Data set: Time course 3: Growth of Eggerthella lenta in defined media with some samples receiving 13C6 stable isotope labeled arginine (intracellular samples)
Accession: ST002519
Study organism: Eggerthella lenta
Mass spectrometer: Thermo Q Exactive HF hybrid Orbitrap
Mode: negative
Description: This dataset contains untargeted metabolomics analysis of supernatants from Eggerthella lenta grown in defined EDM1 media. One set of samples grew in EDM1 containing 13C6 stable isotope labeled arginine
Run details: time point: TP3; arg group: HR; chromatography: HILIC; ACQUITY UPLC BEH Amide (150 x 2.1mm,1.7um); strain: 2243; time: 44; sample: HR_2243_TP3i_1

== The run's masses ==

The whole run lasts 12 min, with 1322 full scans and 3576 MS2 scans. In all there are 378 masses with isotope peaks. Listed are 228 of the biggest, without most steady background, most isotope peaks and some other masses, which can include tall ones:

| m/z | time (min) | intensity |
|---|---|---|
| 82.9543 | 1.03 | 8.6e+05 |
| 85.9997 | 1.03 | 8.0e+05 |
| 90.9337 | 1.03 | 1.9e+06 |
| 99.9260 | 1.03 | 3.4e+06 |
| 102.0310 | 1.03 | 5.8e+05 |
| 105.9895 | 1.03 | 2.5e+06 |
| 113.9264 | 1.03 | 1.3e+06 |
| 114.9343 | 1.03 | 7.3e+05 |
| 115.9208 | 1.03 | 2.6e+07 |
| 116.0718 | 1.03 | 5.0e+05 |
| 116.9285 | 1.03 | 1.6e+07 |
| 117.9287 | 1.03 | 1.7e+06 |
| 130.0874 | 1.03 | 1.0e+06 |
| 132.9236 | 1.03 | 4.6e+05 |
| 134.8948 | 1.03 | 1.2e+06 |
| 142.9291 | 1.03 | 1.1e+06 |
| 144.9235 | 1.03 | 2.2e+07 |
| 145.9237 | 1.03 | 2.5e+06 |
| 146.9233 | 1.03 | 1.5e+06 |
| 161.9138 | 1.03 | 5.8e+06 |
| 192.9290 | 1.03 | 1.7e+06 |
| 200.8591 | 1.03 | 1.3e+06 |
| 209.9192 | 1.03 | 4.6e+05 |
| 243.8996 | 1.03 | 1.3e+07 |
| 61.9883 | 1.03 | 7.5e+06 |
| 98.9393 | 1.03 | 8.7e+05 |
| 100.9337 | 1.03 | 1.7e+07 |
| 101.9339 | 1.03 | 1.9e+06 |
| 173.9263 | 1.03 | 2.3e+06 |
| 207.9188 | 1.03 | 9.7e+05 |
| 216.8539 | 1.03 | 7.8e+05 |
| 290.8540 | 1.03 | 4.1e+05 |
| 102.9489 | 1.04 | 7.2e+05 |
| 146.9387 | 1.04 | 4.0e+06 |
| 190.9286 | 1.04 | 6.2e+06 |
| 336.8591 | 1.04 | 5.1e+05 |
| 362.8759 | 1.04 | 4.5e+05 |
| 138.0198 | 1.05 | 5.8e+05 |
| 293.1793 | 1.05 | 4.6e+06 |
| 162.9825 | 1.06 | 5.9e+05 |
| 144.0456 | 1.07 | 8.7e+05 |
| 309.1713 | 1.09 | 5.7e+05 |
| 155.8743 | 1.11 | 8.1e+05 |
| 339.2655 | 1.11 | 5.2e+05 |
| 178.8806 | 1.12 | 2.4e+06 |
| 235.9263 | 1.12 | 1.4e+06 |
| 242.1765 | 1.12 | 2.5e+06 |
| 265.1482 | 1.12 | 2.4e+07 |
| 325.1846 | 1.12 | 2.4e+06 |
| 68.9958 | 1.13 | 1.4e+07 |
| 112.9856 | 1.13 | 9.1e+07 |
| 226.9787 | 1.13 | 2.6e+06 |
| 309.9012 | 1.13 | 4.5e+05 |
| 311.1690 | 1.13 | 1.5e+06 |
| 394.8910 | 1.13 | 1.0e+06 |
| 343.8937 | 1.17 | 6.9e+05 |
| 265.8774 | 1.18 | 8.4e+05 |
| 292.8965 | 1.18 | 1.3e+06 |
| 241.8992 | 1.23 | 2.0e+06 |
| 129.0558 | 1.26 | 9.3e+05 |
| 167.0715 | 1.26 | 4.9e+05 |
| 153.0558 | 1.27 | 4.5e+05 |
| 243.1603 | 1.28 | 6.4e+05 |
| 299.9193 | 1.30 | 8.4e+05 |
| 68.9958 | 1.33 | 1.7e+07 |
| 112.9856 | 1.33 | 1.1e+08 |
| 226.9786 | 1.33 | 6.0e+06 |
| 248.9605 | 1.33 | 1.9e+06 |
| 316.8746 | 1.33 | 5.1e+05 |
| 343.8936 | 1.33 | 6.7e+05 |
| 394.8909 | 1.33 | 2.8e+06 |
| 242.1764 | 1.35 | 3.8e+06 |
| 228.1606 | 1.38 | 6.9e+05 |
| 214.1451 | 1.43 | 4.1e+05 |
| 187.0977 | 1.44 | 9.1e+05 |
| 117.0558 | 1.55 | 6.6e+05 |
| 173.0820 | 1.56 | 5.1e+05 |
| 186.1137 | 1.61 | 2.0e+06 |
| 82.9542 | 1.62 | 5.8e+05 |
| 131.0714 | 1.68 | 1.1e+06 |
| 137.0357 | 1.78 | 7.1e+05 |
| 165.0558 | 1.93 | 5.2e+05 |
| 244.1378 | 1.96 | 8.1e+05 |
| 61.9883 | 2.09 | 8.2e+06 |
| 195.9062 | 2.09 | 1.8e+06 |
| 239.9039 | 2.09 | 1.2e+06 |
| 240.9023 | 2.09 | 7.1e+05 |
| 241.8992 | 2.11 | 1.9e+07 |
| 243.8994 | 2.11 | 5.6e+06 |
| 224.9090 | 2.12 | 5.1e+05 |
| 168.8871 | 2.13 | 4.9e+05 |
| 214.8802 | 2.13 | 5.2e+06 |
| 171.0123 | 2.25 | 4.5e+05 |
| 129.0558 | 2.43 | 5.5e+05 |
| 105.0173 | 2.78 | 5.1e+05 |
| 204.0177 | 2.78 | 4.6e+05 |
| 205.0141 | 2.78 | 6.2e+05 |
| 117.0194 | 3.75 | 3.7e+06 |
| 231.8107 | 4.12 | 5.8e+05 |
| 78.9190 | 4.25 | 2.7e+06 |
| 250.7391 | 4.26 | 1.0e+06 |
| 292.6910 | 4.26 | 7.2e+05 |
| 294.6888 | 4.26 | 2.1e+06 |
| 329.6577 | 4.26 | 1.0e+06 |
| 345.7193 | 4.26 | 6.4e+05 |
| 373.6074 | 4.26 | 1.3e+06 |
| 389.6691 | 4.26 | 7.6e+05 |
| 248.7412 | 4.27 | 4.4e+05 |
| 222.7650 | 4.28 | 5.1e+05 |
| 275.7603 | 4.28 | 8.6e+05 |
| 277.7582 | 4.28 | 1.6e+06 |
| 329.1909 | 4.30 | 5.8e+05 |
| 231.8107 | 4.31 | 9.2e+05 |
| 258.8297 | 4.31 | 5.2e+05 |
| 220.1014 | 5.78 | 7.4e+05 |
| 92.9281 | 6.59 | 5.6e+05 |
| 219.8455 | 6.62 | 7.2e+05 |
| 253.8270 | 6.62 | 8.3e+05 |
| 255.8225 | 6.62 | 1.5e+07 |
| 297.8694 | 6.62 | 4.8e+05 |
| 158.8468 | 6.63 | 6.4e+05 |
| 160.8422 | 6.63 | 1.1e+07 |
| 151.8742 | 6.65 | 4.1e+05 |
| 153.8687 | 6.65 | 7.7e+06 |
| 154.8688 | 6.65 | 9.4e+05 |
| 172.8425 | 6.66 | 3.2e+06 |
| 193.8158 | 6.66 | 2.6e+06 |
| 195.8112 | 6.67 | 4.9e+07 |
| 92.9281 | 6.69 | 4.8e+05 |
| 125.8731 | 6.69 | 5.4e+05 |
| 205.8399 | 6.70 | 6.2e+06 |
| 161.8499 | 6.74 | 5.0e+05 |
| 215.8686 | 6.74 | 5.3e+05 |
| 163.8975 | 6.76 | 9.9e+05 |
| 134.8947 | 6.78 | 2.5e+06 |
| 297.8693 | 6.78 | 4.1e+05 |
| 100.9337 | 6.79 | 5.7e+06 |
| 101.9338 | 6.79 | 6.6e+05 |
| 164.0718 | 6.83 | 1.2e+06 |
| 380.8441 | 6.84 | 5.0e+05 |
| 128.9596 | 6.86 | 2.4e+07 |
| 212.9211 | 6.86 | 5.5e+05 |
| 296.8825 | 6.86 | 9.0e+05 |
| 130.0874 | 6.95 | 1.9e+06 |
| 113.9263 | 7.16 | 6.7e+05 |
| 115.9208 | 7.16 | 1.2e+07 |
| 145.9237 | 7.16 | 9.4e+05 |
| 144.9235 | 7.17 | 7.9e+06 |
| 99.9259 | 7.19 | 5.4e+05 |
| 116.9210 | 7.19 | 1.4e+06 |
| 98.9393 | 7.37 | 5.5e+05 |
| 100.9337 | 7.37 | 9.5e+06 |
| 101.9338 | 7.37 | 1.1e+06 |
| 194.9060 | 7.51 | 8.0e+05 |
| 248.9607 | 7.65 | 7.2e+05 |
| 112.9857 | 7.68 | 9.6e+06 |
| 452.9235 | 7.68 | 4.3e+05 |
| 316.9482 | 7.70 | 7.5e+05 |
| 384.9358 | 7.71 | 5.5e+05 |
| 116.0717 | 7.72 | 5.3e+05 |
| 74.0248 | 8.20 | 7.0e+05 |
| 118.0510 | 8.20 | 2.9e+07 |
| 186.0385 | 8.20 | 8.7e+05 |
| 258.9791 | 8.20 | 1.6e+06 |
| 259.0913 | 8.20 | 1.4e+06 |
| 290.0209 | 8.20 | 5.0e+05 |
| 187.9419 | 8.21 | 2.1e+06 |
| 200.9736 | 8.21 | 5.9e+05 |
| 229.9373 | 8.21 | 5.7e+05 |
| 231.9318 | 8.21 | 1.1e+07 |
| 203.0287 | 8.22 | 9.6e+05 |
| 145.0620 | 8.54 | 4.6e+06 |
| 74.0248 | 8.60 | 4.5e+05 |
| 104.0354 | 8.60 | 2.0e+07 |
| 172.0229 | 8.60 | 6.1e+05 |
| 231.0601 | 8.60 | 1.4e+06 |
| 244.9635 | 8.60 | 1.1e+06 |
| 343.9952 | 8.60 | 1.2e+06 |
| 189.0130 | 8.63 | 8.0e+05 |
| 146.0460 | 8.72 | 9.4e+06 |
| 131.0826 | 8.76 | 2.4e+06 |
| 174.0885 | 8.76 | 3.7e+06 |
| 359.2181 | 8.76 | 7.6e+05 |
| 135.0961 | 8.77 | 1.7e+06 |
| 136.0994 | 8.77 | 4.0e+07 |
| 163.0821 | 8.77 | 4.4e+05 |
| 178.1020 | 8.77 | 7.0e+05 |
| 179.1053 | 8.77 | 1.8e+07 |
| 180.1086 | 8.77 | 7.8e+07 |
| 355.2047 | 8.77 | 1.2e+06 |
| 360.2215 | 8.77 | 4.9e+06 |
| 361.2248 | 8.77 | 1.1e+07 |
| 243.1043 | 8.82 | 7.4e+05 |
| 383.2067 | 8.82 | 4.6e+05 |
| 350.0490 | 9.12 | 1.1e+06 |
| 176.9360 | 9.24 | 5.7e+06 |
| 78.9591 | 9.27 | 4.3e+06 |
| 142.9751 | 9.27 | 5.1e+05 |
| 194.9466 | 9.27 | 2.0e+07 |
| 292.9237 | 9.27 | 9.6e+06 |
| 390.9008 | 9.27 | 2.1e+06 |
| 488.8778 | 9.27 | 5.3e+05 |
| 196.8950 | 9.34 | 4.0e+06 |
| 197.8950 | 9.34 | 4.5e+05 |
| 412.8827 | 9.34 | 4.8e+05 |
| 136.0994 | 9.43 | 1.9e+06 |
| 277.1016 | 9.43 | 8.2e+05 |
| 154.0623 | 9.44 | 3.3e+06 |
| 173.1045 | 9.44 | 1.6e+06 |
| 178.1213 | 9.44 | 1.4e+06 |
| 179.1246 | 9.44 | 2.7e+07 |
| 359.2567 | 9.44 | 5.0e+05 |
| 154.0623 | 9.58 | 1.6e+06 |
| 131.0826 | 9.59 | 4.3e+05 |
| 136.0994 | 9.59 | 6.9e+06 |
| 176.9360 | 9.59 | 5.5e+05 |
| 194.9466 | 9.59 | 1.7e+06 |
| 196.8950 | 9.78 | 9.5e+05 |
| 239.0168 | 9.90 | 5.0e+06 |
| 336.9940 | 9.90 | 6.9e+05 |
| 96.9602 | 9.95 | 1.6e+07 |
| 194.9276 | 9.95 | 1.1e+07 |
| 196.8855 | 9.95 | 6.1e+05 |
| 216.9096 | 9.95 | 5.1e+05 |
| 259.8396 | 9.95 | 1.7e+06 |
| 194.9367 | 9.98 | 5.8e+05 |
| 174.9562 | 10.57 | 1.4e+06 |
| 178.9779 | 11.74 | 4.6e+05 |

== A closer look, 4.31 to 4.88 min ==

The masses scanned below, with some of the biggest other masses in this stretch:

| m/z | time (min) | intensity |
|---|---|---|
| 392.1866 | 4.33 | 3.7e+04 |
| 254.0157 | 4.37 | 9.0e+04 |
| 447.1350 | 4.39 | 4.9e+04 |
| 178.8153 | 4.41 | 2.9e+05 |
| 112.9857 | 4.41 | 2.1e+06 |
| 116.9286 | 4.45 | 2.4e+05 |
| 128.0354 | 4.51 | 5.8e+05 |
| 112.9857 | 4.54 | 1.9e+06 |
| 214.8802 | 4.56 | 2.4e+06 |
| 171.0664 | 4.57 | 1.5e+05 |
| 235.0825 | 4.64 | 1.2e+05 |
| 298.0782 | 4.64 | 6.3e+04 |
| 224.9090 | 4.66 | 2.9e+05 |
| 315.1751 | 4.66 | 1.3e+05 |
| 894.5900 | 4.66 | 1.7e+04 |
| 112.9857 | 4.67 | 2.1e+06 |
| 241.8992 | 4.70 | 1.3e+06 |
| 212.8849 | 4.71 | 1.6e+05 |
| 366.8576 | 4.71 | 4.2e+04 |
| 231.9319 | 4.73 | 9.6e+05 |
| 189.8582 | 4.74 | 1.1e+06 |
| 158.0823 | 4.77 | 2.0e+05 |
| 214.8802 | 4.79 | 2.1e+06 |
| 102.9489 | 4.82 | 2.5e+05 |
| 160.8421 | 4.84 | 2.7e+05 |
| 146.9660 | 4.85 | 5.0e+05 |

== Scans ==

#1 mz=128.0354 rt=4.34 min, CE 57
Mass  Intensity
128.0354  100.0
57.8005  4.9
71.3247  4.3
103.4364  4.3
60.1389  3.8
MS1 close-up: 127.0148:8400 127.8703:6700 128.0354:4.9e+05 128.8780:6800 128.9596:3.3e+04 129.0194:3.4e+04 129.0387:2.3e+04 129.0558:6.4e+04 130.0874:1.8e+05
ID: Tentative composition C5H6NO3-. A better scan would help confirm this.

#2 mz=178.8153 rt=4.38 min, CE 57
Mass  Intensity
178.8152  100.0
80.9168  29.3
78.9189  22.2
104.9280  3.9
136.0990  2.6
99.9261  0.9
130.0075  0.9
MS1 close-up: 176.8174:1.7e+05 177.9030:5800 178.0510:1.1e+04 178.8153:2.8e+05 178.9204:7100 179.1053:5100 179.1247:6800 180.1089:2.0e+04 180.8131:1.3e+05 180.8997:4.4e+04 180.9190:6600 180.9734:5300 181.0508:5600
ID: Reads as inorganic or metal-containing ion. Confidence 0.80.

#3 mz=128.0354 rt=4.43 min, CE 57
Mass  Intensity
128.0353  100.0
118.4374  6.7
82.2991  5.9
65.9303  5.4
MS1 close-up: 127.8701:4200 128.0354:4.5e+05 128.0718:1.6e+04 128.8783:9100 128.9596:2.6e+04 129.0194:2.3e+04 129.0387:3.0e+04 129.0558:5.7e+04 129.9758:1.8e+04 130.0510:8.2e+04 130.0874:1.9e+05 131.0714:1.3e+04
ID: Tentative composition C5H6NO3-. A better scan would help confirm this.

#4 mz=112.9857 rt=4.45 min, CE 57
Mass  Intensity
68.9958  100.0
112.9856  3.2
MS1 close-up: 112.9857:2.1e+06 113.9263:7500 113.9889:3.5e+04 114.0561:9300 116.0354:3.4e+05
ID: [M-H]- of C2HF3O2; best candidate, uncertain: Trifluoroacetic acid, O=C(O)C(F)(F)F. Confidence 0.63. Class: Carboxylic acids and derivatives. A better scan would help confirm this.
Candidates for C2HF3O2 [M-H]-, with the chance of each: Trifluoroacetic acid, O=C(O)C(F)(F)F (63%); 2,2-difluoro-2-hydroxyacetyl fluoride, O=C(F)C(O)(F)F (4%); difluoromethyl carbonofluoridate, O=C(F)OC(F)F (3%); none of these (30%)

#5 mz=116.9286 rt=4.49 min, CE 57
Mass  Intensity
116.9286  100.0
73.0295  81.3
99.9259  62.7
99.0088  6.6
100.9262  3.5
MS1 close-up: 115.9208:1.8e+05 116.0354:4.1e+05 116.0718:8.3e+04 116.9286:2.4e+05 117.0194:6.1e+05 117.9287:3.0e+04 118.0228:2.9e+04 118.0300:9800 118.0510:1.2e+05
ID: No annotation. The spectrum may be mixed.

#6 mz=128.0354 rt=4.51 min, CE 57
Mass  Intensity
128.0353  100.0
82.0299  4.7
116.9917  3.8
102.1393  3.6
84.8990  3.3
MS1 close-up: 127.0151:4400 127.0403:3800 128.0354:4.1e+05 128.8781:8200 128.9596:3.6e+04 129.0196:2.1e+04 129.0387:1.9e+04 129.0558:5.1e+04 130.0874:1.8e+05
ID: The ion is C5H6NO3-.

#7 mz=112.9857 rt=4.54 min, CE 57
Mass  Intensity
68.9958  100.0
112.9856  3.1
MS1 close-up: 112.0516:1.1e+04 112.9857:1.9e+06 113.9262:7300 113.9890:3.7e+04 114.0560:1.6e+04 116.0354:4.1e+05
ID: [M-H]- of C2HF3O2, probably Trifluoroacetic acid, O=C(O)C(F)(F)F. A better scan would help confirm this. Confidence 0.76.
Candidates for C2HF3O2 [M-H]-, with the chance of each: Trifluoroacetic acid, O=C(O)C(F)(F)F (76%); none of these (24%)

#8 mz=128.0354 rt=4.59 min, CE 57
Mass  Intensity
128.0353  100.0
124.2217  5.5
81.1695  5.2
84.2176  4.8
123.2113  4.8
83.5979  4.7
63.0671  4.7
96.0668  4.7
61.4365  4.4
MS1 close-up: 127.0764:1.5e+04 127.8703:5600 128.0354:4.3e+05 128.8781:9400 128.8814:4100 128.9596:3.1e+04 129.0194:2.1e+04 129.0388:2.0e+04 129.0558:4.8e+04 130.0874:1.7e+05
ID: Tentative composition C5H6NO3-. A better scan would help confirm this.

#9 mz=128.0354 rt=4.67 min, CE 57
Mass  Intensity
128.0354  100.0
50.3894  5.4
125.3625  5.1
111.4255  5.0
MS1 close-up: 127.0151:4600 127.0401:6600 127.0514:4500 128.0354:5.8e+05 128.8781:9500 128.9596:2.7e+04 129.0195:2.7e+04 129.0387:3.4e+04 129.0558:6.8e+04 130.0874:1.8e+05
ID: The ion is C5H6NO3-. A better scan would help confirm this.

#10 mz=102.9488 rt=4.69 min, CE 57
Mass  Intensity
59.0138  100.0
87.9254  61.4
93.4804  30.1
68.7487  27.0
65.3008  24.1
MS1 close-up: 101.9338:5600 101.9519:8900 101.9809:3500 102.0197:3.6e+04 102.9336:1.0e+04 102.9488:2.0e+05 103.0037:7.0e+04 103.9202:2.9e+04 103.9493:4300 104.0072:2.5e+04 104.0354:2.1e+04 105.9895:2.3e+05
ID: Reads as inorganic or metal-containing ion. A better scan would help confirm this. Confidence 0.78.

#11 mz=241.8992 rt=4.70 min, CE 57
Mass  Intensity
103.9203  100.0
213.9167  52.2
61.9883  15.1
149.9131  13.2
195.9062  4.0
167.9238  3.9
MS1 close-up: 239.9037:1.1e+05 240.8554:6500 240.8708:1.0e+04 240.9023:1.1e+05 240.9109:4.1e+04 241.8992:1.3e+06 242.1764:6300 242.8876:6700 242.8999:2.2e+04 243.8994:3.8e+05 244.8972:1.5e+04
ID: Reads as inorganic or metal-containing ion. Confidence 0.80.

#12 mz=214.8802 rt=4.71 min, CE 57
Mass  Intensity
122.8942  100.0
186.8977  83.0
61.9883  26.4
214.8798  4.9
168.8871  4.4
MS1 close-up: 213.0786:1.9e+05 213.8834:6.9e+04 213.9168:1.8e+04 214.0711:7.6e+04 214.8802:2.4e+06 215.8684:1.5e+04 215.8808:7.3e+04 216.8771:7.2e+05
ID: Reads as inorganic or metal-containing ion. Confidence 0.80.

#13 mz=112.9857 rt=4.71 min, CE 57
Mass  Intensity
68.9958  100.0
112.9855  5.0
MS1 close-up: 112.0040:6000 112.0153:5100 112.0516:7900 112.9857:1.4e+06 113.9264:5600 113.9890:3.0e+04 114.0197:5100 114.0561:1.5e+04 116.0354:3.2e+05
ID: [M-H]- of C2HF3O2, probably Trifluoroacetic acid, O=C(O)C(F)(F)F. A better scan would help confirm this. Confidence 0.76.
Candidates for C2HF3O2 [M-H]-, with the chance of each: Trifluoroacetic acid, O=C(O)C(F)(F)F (76%); none of these (24%)

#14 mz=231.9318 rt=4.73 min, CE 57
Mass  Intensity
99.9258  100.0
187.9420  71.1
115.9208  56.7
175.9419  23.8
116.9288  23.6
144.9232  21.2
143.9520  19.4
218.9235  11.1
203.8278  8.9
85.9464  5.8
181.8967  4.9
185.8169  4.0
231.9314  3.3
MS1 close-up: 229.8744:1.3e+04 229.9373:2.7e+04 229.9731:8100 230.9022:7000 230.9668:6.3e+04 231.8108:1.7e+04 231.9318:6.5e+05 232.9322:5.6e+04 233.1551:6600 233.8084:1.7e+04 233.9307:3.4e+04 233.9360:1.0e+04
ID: Reads as inorganic or metal-containing ion. Confidence 0.80.

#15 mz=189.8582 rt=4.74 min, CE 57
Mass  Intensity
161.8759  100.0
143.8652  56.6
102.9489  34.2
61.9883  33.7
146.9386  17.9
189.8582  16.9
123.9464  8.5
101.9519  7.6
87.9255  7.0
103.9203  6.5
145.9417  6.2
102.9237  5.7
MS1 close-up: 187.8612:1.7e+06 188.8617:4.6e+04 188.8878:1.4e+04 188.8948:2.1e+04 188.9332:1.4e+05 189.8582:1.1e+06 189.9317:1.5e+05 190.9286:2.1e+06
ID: Reads as inorganic or metal-containing ion. Confidence 0.80.

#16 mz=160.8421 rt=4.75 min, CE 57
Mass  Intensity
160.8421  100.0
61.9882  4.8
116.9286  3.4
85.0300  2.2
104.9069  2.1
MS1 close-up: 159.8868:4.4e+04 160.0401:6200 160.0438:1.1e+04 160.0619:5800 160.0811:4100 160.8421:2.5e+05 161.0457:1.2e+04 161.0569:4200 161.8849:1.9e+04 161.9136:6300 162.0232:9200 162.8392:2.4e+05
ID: Reads as inorganic or metal-containing ion. A better scan would help confirm this. Confidence 0.78.

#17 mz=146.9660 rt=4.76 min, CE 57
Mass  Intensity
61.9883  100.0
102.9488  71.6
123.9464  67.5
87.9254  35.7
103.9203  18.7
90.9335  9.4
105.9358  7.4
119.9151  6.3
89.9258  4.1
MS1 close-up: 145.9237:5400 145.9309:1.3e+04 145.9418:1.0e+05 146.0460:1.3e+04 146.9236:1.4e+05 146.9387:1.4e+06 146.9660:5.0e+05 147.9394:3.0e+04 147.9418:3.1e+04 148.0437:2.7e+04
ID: Reads as inorganic or metal-containing ion. Confidence 0.80. The spectrum may be mixed.

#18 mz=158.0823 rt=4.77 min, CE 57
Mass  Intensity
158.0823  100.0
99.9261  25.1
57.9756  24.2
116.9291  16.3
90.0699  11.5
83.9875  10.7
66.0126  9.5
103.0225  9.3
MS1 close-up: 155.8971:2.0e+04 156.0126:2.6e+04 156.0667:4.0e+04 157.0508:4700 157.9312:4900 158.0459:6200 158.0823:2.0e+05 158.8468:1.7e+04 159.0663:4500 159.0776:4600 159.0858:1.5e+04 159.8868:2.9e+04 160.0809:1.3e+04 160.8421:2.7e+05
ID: The ion is C7H12NO3-. A better scan would help confirm this.

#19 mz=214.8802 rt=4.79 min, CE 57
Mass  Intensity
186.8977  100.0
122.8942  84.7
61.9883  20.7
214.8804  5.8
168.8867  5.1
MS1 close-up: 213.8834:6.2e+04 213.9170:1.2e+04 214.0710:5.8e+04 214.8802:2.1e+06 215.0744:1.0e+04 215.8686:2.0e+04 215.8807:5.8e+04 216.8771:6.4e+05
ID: Reads as inorganic or metal-containing ion. Confidence 0.80.

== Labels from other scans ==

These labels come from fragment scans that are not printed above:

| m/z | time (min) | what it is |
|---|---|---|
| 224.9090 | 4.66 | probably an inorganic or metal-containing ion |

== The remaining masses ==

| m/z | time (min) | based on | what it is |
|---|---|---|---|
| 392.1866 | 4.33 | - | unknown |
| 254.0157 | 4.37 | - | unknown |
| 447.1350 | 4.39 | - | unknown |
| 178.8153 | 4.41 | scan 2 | probably an inorganic or metal-containing ion |
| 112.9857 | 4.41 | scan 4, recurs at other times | tentatively Trifluoroacetic acid, C2HF3O2 [M-H]-, usually a lab contaminant (perhaps background, or a peak's tail) |
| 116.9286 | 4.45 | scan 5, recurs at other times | unknown (perhaps background, or a peak's tail) |
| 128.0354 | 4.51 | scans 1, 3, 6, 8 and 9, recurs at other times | tentatively C5H6NO3- (perhaps background, or a peak's tail) |
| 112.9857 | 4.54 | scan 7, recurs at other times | likely Trifluoroacetic acid, C2HF3O2 [M-H]-, usually a lab contaminant (perhaps background, or a peak's tail) |
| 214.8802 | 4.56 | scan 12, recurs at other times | probably an inorganic or metal-containing ion (perhaps background, or a peak's tail) |
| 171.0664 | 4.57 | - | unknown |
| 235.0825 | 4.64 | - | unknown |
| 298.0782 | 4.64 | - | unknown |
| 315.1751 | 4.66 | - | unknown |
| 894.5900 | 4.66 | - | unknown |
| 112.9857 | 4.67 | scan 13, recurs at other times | likely Trifluoroacetic acid, C2HF3O2 [M-H]-, usually a lab contaminant (perhaps background, or a peak's tail) |
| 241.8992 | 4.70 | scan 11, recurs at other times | probably an inorganic or metal-containing ion (perhaps background, or a peak's tail) |
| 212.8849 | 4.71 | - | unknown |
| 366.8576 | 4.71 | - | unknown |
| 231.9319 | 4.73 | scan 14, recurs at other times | probably an inorganic or metal-containing ion (perhaps background, or a peak's tail) |
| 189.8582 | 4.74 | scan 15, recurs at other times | probably an inorganic or metal-containing ion (perhaps background, or a peak's tail) |
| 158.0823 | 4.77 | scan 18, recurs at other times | probably C7H12NO3- (perhaps background, or a peak's tail) |
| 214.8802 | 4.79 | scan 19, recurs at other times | probably an inorganic or metal-containing ion (perhaps background, or a peak's tail) |
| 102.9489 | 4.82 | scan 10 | probably an inorganic or metal-containing ion |
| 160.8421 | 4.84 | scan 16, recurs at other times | probably an inorganic or metal-containing ion (perhaps background, or a peak's tail) |
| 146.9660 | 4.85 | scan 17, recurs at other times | probably an inorganic or metal-containing ion (perhaps background, or a peak's tail) |